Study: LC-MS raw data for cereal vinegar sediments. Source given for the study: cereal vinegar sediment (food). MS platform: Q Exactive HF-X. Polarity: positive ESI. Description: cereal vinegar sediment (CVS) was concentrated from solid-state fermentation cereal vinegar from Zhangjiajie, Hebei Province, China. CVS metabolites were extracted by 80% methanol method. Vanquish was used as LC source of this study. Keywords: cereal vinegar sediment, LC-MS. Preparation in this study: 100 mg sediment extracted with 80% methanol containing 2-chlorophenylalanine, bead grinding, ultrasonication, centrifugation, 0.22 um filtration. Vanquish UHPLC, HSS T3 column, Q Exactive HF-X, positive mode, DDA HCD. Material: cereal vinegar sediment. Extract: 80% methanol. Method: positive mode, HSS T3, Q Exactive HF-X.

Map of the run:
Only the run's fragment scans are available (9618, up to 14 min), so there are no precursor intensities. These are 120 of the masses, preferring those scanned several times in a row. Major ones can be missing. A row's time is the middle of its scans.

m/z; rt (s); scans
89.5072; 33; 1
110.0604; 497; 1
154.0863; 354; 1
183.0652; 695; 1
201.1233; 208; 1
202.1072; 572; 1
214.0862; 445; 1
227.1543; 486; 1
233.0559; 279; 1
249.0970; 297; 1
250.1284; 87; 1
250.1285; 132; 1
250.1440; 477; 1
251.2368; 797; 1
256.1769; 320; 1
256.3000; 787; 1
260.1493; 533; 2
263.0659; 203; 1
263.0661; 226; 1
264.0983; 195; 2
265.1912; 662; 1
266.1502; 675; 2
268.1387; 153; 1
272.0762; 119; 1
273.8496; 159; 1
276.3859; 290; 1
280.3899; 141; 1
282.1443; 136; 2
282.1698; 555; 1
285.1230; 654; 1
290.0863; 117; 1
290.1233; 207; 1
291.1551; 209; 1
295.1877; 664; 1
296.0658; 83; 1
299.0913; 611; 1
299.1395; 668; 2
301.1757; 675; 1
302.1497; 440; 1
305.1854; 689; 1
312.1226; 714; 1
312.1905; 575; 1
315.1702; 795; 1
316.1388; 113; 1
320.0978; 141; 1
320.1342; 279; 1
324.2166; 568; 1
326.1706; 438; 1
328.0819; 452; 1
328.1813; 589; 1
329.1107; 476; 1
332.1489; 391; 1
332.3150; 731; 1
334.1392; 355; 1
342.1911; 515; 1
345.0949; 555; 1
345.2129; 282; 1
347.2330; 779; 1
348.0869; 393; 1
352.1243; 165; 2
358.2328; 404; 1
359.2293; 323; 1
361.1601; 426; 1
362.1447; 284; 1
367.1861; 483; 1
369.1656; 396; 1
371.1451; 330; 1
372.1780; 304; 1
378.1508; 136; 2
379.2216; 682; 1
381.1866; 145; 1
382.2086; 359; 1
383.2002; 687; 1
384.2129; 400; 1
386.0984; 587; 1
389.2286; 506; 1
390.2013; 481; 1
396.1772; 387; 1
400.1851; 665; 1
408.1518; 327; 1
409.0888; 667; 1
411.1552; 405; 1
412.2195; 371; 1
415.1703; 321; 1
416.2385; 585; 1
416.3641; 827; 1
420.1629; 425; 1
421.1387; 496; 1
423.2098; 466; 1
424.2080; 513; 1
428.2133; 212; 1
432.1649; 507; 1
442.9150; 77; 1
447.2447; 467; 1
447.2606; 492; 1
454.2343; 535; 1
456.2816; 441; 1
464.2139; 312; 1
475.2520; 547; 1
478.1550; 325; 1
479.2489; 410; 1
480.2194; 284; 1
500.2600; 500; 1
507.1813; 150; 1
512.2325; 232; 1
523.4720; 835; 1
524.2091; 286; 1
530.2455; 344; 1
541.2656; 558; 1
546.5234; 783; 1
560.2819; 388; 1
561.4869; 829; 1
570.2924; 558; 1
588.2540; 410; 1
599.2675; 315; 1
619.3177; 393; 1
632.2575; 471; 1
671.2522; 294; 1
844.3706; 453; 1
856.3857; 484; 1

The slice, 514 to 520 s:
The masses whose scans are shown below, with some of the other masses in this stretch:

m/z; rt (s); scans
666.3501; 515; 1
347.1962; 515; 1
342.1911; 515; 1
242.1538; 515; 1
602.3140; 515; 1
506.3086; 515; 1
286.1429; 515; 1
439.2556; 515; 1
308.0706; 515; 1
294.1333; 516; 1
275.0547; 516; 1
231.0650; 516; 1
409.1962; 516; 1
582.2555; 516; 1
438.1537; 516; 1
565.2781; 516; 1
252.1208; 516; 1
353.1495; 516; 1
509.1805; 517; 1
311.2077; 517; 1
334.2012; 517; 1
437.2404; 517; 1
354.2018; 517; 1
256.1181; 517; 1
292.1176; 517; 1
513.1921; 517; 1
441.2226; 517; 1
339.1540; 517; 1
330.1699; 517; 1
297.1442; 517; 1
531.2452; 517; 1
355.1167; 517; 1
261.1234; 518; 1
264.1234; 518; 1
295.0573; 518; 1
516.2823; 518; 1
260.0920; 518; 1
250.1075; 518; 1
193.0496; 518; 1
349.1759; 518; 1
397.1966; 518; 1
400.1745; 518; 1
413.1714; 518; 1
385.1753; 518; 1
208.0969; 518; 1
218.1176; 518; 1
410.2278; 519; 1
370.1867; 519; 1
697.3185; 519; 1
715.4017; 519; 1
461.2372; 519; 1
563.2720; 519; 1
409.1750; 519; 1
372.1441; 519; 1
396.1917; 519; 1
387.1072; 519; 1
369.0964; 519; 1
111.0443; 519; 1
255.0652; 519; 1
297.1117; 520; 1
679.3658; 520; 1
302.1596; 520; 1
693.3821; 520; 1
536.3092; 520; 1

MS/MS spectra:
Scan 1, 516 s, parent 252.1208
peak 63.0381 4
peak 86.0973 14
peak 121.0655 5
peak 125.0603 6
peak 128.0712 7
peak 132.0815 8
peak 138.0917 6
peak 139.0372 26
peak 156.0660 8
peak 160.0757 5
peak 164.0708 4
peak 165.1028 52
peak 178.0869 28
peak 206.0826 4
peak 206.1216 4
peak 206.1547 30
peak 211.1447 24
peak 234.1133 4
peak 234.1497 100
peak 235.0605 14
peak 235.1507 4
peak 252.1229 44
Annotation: By mass alone: 156.0660 C7H10NO3+, 138.0917 C8H12NO+, 128.0712 C6H10NO2+, 125.0603 C7H9O2+, 86.0973 C5H12N+. Formula: undetermined. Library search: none.

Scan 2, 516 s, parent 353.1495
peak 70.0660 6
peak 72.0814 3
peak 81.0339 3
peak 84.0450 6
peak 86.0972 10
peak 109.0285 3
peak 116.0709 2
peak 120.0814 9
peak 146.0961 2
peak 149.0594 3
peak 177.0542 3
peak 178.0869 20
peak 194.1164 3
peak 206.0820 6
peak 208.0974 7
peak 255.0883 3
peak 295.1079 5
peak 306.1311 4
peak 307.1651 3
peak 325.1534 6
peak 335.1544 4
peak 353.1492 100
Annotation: Best ion formula, uncertain: C20H21N2O4+. (p = 0.88).
Peak assignments: 70.0660 = C4H8N+; 72.0814 = C4H10N+; 81.0339 = C5H5O+; 84.0450 = C4H6NO+; 86.0972 = C5H12N+; 109.0285 = C6H5O2+; 116.0709 = C5H10NO2+; 120.0814 = C8H10N+; 178.0869 = C10H12NO2+; 206.0820 = C11H12NO3+; 208.0974 = C11H14NO3+; 295.1079 = C17H15N2O3+ (loss of C3H6O); 353.1492 = precursor

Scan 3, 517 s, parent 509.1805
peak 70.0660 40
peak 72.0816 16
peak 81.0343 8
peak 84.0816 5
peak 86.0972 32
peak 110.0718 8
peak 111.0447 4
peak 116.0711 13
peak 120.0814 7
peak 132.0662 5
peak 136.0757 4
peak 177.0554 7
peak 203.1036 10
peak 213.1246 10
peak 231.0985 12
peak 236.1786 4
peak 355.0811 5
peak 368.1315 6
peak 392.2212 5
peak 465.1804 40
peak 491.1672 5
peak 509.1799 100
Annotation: By mass alone: 132.0662 C5H10NO3+, 120.0814 C8H10N+, 116.0711 C5H10NO2+, 111.0447 C6H7O2+, 110.0718 C5H8N3+, 86.0972 C5H12N+, 84.0816 C5H10N+, 81.0343 C5H5O+, 72.0816 C4H10N+, 70.0660 C4H8N+. Possible markers: 120.0814 (phenylalanine immonium), 110.0718 (histidine immonium), 86.0972 (leucine or isoleucine immonium). Candidate ion formulas, none certain: C20H33N2O11S+ 0.09. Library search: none.

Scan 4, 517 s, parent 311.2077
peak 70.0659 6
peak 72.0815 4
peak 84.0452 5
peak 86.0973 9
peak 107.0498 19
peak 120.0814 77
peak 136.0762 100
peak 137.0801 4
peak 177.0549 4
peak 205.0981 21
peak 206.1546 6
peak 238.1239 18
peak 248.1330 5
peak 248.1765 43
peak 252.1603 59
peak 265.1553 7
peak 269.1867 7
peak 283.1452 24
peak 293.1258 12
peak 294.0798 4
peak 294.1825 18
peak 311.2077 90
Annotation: Formula C15H26N4O3 ([M+H]+), rings plus double bonds: 5. No structure assigned.
Peak assignments: 70.0659 = C4H8N+; 84.0452 = C4H6NO+; 86.0973 = C5H12N+; 107.0498 = C7H7O+; 120.0814 = C8H10N+; 136.0762 = C8H10NO+; 206.1546 = C13H20NO+; 248.1765 = C14H22N3O+ (loss of CH5NO2); 252.1603 = C14H22NO3+ (loss of CH5N3); 265.1553 = C14H21N2O3+ (loss of CH6N2); 269.1867 = C14H25N2O3+ (loss of CH2N2); 294.1825 = C15H24N3O3+ (loss of NH3); 311.2077 = precursor

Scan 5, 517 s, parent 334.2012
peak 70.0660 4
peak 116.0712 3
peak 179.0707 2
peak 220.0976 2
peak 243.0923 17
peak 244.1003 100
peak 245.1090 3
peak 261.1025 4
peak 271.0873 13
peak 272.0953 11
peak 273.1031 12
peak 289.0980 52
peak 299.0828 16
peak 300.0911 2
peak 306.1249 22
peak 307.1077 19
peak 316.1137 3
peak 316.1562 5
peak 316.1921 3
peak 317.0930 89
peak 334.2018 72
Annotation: Reads as calcium adduct ion (CaC13H32N3O4+). (p = 0.57)

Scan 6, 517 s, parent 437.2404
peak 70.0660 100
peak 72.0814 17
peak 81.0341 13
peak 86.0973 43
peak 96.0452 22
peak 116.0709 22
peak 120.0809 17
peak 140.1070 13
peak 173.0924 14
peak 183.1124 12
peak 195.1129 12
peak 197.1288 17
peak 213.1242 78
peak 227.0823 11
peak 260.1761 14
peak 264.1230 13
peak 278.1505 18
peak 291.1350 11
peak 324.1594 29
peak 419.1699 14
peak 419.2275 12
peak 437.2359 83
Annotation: By mass alone: 173.0924 C7H13N2O3+, 120.0809 C8H10N+, 116.0709 C5H10NO2+, 96.0452 C5H6NO+, 86.0973 C5H12N+, 81.0341 C5H5O+, 72.0814 C4H10N+, 70.0660 C4H8N+. Possible markers: 120.0809 (phenylalanine immonium), 86.0973 (leucine or isoleucine immonium), 70.0660 (proline immonium). Formula: undetermined. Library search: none.

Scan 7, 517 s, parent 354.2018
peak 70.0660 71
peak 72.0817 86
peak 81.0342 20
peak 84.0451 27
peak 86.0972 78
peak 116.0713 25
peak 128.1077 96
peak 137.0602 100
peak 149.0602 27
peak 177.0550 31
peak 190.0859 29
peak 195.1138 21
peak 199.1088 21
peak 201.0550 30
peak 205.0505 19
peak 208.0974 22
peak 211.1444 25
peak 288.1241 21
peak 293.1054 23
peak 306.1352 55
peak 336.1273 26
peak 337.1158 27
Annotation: By mass alone: 128.1077 C7H14NO+, 116.0713 C5H10NO2+, 86.0972 C5H12N+, 84.0451 C4H6NO+, 81.0342 C5H5O+, 72.0817 C4H10N+, 70.0660 C4H8N+. Possible markers: 86.0972 (leucine or isoleucine immonium), 84.0451 (glutamate or glutamine fragment), 70.0660 (proline immonium). Candidate ion formulas, none certain: C17H28N3O5+ 0.33. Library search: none.

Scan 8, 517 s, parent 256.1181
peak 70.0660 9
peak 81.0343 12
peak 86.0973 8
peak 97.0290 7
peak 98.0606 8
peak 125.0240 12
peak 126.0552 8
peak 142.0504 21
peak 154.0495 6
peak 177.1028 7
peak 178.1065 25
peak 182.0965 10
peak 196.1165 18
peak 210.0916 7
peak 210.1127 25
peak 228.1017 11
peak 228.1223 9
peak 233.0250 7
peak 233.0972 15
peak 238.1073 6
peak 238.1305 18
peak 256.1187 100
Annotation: C12H18NO5+; most likely C12H17NO5 as [M+H]+. No structure assigned.

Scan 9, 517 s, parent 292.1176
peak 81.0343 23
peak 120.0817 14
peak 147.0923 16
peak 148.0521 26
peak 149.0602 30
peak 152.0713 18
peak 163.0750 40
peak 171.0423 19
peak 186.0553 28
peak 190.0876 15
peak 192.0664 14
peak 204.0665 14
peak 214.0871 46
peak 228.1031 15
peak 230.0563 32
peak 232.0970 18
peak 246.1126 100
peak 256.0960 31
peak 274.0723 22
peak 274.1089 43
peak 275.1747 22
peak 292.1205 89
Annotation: The ion is C15H18NO5+. (p = 1.00).
Peak assignments: 81.0343 = C5H5O+; 120.0817 = C8H10N+; 148.0521 = C9H8O2+•; 149.0602 = C9H9O2+; 152.0713 = C8H10NO2+; 186.0553 = C11H8NO2+; 190.0876 = C11H12NO2+; 192.0664 = C10H10NO3+; 204.0665 = C11H10NO3+ (loss of C4H8O2); 214.0871 = C13H12NO2+ (loss of C2H6O3); 228.1031 = C14H14NO2+ (loss of CH2O2 + H2O); 232.0970 = C13H14NO3+ (loss of C2H4O2); 274.1089 = C15H16NO4+ (loss of H2O); 292.1205 = precursor

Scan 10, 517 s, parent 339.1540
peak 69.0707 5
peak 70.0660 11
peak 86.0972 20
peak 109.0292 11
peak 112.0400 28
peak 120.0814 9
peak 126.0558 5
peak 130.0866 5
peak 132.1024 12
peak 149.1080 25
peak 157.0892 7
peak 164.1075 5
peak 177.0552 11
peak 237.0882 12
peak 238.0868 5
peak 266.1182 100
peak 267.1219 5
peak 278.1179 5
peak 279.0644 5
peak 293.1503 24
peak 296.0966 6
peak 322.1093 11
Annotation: Best ion formula, uncertain: C16H23N2O6+. This scan alone may not settle the call. (p = 0.78).
Possible structures for C16H22N2O6 [M+H]+ (probability): Aziridyl benzoquinone, COCCOC1=C(N2CC2)C(=O)C(OCCOC)=C(N2CC2)C1=O 33%; none of these 67%
Peak assignments: 69.0707 = C5H9+; 70.0660 = C4H8N+; 86.0972 = C5H12N+; 109.0292 = C6H5O2+; 112.0400 = C5H6NO2+; 120.0814 = C8H10N+; 126.0558 = C6H8NO2+; 130.0866 = C6H12NO2+; 132.1024 = C6H14NO2+; 149.1080 = C9H13N2+; 164.1075 = C10H14NO+; 177.0552 = C10H9O3+; 237.0882 = C11H13N2O4+; 238.0868 = C15H12NO2+; 293.1503 = C15H21N2O4+ (loss of CH2O2)

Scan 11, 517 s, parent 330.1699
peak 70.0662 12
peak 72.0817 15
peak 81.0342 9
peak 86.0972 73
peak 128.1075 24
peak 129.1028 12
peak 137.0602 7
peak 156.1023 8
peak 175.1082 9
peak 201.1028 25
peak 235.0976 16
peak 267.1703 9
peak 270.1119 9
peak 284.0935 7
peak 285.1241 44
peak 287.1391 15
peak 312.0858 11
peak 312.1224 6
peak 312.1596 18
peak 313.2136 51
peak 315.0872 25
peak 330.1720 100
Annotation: Best ion formula, uncertain: C19H24NO4+.

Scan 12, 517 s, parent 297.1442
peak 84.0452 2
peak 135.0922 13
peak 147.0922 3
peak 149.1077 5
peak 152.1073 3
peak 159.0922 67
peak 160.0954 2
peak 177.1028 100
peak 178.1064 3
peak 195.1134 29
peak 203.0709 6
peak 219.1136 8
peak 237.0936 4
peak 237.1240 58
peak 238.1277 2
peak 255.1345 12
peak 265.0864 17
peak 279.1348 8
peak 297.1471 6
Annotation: The ion is C14H21N2O5+. (p = 1.00).
Peak assignments: 135.0922 = C8H11N2+; 149.1077 = C9H13N2+; 159.0922 = C10H11N2+; 177.1028 = C10H13N2O+; 195.1134 = C10H15N2O2+; 203.0709 = C12H11O3+; 219.1136 = C12H15N2O2+ (loss of C2H6O3); 237.1240 = C12H17N2O3+ (loss of C2H4O2); 255.1345 = C12H19N2O4+ (loss of C2H2O); 279.1348 = C14H19N2O4+ (loss of H2O); 297.1471 = precursor

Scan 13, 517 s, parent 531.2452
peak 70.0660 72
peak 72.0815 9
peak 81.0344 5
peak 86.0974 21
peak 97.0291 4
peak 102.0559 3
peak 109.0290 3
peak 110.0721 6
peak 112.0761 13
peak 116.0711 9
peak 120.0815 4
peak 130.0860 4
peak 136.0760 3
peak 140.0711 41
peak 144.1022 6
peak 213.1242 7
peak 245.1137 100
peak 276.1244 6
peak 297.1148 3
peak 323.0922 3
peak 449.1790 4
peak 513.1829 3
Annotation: By mass alone: 144.1022 C7H14NO2+, 140.0711 C7H10NO2+, 116.0711 C5H10NO2+, 112.0761 C6H10NO+, 110.0721 C5H8N3+, 86.0974 C5H12N+, 72.0815 C4H10N+, 70.0660 C4H8N+. Possible markers: 86.0974 (leucine or isoleucine immonium), 70.0660 (proline immonium). Candidate ion formulas, none certain: C26H35N4O8+ 0.13. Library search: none.

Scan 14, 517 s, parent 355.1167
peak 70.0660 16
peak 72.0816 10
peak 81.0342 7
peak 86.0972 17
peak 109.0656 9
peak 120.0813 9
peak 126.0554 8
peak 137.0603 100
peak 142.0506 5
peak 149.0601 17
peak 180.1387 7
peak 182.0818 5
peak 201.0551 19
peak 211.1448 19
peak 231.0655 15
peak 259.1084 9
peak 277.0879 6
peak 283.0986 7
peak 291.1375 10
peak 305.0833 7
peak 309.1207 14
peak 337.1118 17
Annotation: By mass alone: 142.0506 C6H8NO3+, 126.0554 C6H8NO2+, 120.0813 C8H10N+, 109.0656 C7H9O+, 86.0972 C5H12N+, 81.0342 C5H5O+, 72.0816 C4H10N+, 70.0660 C4H8N+. Possible markers: 86.0972 (leucine or isoleucine immonium), 70.0660 (proline immonium). Formula: undetermined. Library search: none.

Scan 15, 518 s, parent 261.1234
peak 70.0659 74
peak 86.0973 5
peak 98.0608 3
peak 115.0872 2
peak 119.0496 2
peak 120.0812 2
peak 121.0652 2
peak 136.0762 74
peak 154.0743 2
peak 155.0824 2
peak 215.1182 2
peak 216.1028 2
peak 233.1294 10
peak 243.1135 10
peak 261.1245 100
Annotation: Level 3: C14H16N2O3 | [M+H]+ | cyclo(tyrosyl-prolyl) or isomer | O=C1C(Cc2ccc(O)cc2)N=C(O)C2CCCN12.
Peak assignments: 70.0659 = C4H8N+; 98.0608 = C5H8NO+; 119.0496 = C8H7O+; 136.0762 = C8H10NO+; 155.0824 = C7H11N2O2+; 233.1294 = C13H17N2O2+ (loss of CO); 261.1245 = precursor

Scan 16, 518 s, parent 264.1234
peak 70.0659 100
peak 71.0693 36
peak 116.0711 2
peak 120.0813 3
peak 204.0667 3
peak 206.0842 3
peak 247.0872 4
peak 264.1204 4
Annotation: C14H18NO4+; most likely C14H17NO4 as [M+H]+. No structure assigned. (p = 0.86).
Peak assignments: 70.0659 = C4H8N+

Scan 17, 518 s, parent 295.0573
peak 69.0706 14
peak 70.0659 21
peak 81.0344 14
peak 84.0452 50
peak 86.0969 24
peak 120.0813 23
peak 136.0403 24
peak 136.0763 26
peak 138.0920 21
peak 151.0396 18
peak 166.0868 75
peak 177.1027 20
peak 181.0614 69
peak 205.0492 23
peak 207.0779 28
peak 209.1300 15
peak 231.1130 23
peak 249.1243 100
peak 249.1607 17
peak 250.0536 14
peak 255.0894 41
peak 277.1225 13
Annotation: By mass alone: 136.0763 C8H10NO+, 86.0969 C5H12N+, 84.0452 C4H6NO+, 81.0344 C5H5O+, 70.0659 C4H8N+, 69.0706 C5H9+. Possible markers: 136.0763 (tyrosine immonium), 86.0969 (leucine or isoleucine immonium), 84.0452 (glutamate or glutamine fragment). Formula: undetermined. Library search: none.

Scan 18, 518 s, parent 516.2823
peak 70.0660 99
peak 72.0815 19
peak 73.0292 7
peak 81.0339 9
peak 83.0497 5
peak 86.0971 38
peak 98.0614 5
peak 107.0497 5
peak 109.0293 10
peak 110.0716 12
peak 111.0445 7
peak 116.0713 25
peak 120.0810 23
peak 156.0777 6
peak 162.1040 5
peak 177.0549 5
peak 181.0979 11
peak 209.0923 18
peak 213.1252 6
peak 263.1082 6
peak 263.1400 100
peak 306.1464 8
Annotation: By mass alone: 156.0777 C6H10N3O2+, 120.0810 C8H10N+, 116.0713 C5H10NO2+, 111.0445 C6H7O2+, 110.0716 C5H8N3+, 109.0293 C6H5O2+, 107.0497 C7H7O+, 86.0971 C5H12N+, 83.0497 C5H7O+, 81.0339 C5H5O+, 73.0292 C3H5O2+, 72.0815 C4H10N+, 70.0660 C4H8N+. Possible markers: 120.0810 (phenylalanine immonium), 86.0971 (leucine or isoleucine immonium), 70.0660 (proline immonium). Formula: undetermined. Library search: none.

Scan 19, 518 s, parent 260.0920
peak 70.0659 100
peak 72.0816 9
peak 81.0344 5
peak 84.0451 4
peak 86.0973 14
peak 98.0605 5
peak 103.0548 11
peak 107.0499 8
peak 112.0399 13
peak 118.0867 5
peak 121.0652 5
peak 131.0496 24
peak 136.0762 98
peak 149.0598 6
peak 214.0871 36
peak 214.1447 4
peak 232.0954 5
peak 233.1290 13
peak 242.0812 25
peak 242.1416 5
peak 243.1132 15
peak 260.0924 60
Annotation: The ion is C14H14NO4+. (p = 1.00).
Peak assignments: 70.0659 = C4H8N+; 81.0344 = C5H5O+; 98.0605 = C5H8NO+; 103.0548 = C8H7+; 107.0499 = C7H7O+; 112.0399 = C5H6NO2+; 121.0652 = C8H9O+; 131.0496 = C9H7O+; 136.0762 = C8H10NO+; 149.0598 = C9H9O2+; 214.0871 = C13H12NO2+ (loss of CH2O2); 260.0924 = precursor

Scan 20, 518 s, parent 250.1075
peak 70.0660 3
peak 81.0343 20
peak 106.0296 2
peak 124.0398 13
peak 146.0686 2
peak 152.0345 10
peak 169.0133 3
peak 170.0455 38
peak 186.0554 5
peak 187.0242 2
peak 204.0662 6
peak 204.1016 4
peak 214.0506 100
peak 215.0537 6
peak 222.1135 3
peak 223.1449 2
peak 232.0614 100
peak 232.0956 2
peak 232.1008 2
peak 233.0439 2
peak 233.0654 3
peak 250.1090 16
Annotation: Best ion formula, uncertain: C13H16NO4+. This ion alone may not settle the call. Much of the strong signal is not assigned to this ion.

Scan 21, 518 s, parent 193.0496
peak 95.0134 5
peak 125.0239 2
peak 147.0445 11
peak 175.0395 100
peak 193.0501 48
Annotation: C10H9O4+; most likely C10H8O4 as [M+H]+. No structure assigned. (p = 0.96).
Possible structures for C10H8O4 [M+H]+ (probability): furan-2-yl-[5-(hydroxymethyl)furan-2-yl]methanone, O=C(c1ccco1)c1ccc(CO)o1 21%; Furoin, O=C(c1ccco1)C(O)c1ccco1 7%; none of these 72%
Peak assignments: 95.0134 = C5H3O2+ (loss of C5H6O2); 147.0445 = C9H7O2+ (loss of CH2O2); 175.0395 = C10H7O3+ (loss of H2O); 193.0501 = precursor

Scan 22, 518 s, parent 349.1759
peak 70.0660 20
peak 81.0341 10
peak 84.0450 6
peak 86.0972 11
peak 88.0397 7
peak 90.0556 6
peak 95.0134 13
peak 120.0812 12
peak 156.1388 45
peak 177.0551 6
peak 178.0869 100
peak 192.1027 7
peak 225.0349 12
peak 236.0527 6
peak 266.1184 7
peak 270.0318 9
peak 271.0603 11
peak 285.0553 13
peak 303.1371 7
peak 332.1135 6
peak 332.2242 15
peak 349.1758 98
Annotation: C18H25N2O5+; most likely C18H24N2O5 as [M+H]+. No structure assigned. (p = 0.82).
Peak assignments: 70.0660 = C4H8N+; 81.0341 = C5H5O+; 84.0450 = C4H6NO+; 86.0972 = C5H12N+; 88.0397 = C3H6NO2+; 90.0556 = C3H8NO2+; 95.0134 = C5H3O2+; 120.0812 = C8H10N+; 156.1388 = C9H18NO+; 177.0551 = C10H9O3+; 178.0869 = C10H12NO2+; 192.1027 = C11H14NO2+; 266.1184 = C17H16NO2+; 349.1758 = precursor

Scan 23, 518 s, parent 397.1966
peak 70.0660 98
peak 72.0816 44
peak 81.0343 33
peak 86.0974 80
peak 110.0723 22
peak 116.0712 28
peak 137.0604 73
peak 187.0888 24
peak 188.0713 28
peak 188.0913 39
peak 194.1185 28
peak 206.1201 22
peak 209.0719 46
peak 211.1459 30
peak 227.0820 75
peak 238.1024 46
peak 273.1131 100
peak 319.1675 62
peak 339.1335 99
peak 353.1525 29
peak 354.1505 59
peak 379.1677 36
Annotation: Precursor loses C8H13NO5 to 194.1185. Candidate ion formulas, none certain: C19H29N2O7+ 0.78. If right, neutral C19H28N2O7, [M+H]+. If C19H29N2O7+: assigned product ions: 319.1675 C17H23N2O4+, 273.1131 C16H17O4+, 211.1459 C11H19N2O2+, 209.0719 C13H9N2O+, 194.1185 C11H16NO2+, 188.0713 C11H10NO2+, 137.0604 C8H9O2+, 116.0712 C5H10NO2+, 86.0974 C5H12N+, 81.0343 C5H5O+, 72.0816 C4H10N+, 70.0660 C4H8N+. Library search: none.

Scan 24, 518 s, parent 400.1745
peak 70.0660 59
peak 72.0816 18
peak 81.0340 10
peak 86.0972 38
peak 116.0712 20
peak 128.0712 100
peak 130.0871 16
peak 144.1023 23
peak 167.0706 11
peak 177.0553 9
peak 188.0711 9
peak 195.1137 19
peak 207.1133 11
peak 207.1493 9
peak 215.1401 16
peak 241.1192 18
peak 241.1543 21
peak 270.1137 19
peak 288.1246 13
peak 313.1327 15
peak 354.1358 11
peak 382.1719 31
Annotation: By mass alone: 144.1023 C7H14NO2+, 130.0871 C6H12NO2+, 128.0712 C6H10NO2+, 116.0712 C5H10NO2+, 86.0972 C5H12N+, 81.0340 C5H5O+, 72.0816 C4H10N+, 70.0660 C4H8N+. Possible markers: 86.0972 (leucine or isoleucine immonium), 70.0660 (proline immonium). Formula: undetermined. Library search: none.

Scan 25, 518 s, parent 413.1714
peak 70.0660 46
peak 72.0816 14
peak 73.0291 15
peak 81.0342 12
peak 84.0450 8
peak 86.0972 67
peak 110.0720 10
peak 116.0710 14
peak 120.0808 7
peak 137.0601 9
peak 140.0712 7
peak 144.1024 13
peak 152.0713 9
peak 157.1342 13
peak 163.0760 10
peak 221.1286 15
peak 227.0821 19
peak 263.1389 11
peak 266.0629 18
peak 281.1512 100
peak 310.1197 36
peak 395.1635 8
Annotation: By mass alone: 157.1342 C8H17N2O+, 152.0713 C8H10NO2+, 144.1024 C7H14NO2+, 140.0712 C7H10NO2+, 120.0808 C8H10N+, 116.0710 C5H10NO2+, 110.0720 C5H8N3+, 86.0972 C5H12N+, 84.0450 C4H6NO+, 81.0342 C5H5O+, 73.0291 C3H5O2+, 72.0816 C4H10N+, 70.0660 C4H8N+. Possible markers: 86.0972 (leucine or isoleucine immonium), 70.0660 (proline immonium). Candidate ion formulas, none certain: C23H21N6O2+ 0.22. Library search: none.

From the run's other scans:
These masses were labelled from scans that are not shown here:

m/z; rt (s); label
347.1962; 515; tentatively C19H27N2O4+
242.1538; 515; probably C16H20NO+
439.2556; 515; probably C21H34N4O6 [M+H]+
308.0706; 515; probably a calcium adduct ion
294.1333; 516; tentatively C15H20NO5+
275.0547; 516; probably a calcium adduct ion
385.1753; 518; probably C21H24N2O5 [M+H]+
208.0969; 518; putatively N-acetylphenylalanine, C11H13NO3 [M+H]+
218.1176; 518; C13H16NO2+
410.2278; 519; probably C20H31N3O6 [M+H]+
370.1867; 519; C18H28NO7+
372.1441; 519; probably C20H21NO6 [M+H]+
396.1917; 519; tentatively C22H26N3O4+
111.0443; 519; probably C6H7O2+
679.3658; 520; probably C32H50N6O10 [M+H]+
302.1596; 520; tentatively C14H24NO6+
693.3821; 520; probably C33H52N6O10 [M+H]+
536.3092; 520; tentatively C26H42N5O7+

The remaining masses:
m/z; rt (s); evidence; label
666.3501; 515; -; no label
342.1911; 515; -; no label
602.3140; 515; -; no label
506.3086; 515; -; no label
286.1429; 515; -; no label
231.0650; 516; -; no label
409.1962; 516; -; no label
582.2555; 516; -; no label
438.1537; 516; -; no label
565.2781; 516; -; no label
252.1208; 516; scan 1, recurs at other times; no label (perhaps background, or a peak's tail)
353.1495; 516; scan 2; tentatively C20H21N2O4+
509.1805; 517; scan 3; no label
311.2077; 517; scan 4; probably C15H26N4O3 [M+H]+
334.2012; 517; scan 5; probably a calcium adduct ion
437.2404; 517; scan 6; no label
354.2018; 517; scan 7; no label
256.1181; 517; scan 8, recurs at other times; probably C12H17NO5 [M+H]+ (perhaps background, or a peak's tail)
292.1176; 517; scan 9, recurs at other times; C15H18NO5+ (perhaps background, or a peak's tail)
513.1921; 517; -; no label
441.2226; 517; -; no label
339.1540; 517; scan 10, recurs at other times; tentatively C16H23N2O6+ (perhaps background, or a peak's tail)
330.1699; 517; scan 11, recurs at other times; tentatively C19H24NO4+ (perhaps background, or a peak's tail)
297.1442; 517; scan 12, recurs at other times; C14H21N2O5+ (perhaps background, or a peak's tail)
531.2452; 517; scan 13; no label
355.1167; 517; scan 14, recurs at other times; no label (perhaps background, or a peak's tail)
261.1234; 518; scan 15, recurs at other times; tentatively cyclo(tyrosyl-prolyl) or an isomer, C14H16N2O3 [M+H]+ (perhaps background, or a peak's tail)
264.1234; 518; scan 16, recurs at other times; probably C14H17NO4 [M+H]+ (perhaps background, or a peak's tail)
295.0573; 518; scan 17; no label
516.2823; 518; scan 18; no label
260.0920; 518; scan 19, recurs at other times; C14H14NO4+ (perhaps background, or a peak's tail)
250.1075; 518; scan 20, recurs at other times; tentatively C13H16NO4+ (the spectrum may be mixed) (perhaps background, or a peak's tail)
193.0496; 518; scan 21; probably C10H8O4 [M+H]+
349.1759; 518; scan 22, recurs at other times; probably C18H24N2O5 [M+H]+ (perhaps background, or a peak's tail)
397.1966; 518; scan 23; no label
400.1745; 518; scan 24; no label
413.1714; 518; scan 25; no label
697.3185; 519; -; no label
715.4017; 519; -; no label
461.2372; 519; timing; probably [M+Na]+ of the molecule that gives 439.2556 (C21H34N4O6)
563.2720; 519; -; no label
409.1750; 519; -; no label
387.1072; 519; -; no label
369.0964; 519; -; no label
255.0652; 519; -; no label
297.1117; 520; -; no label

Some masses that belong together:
- At 515 s, 2 masses probably come from one molecule, C21H34N4O6: 439.2556 [M+H]+ and 461.2372 [M+Na]+.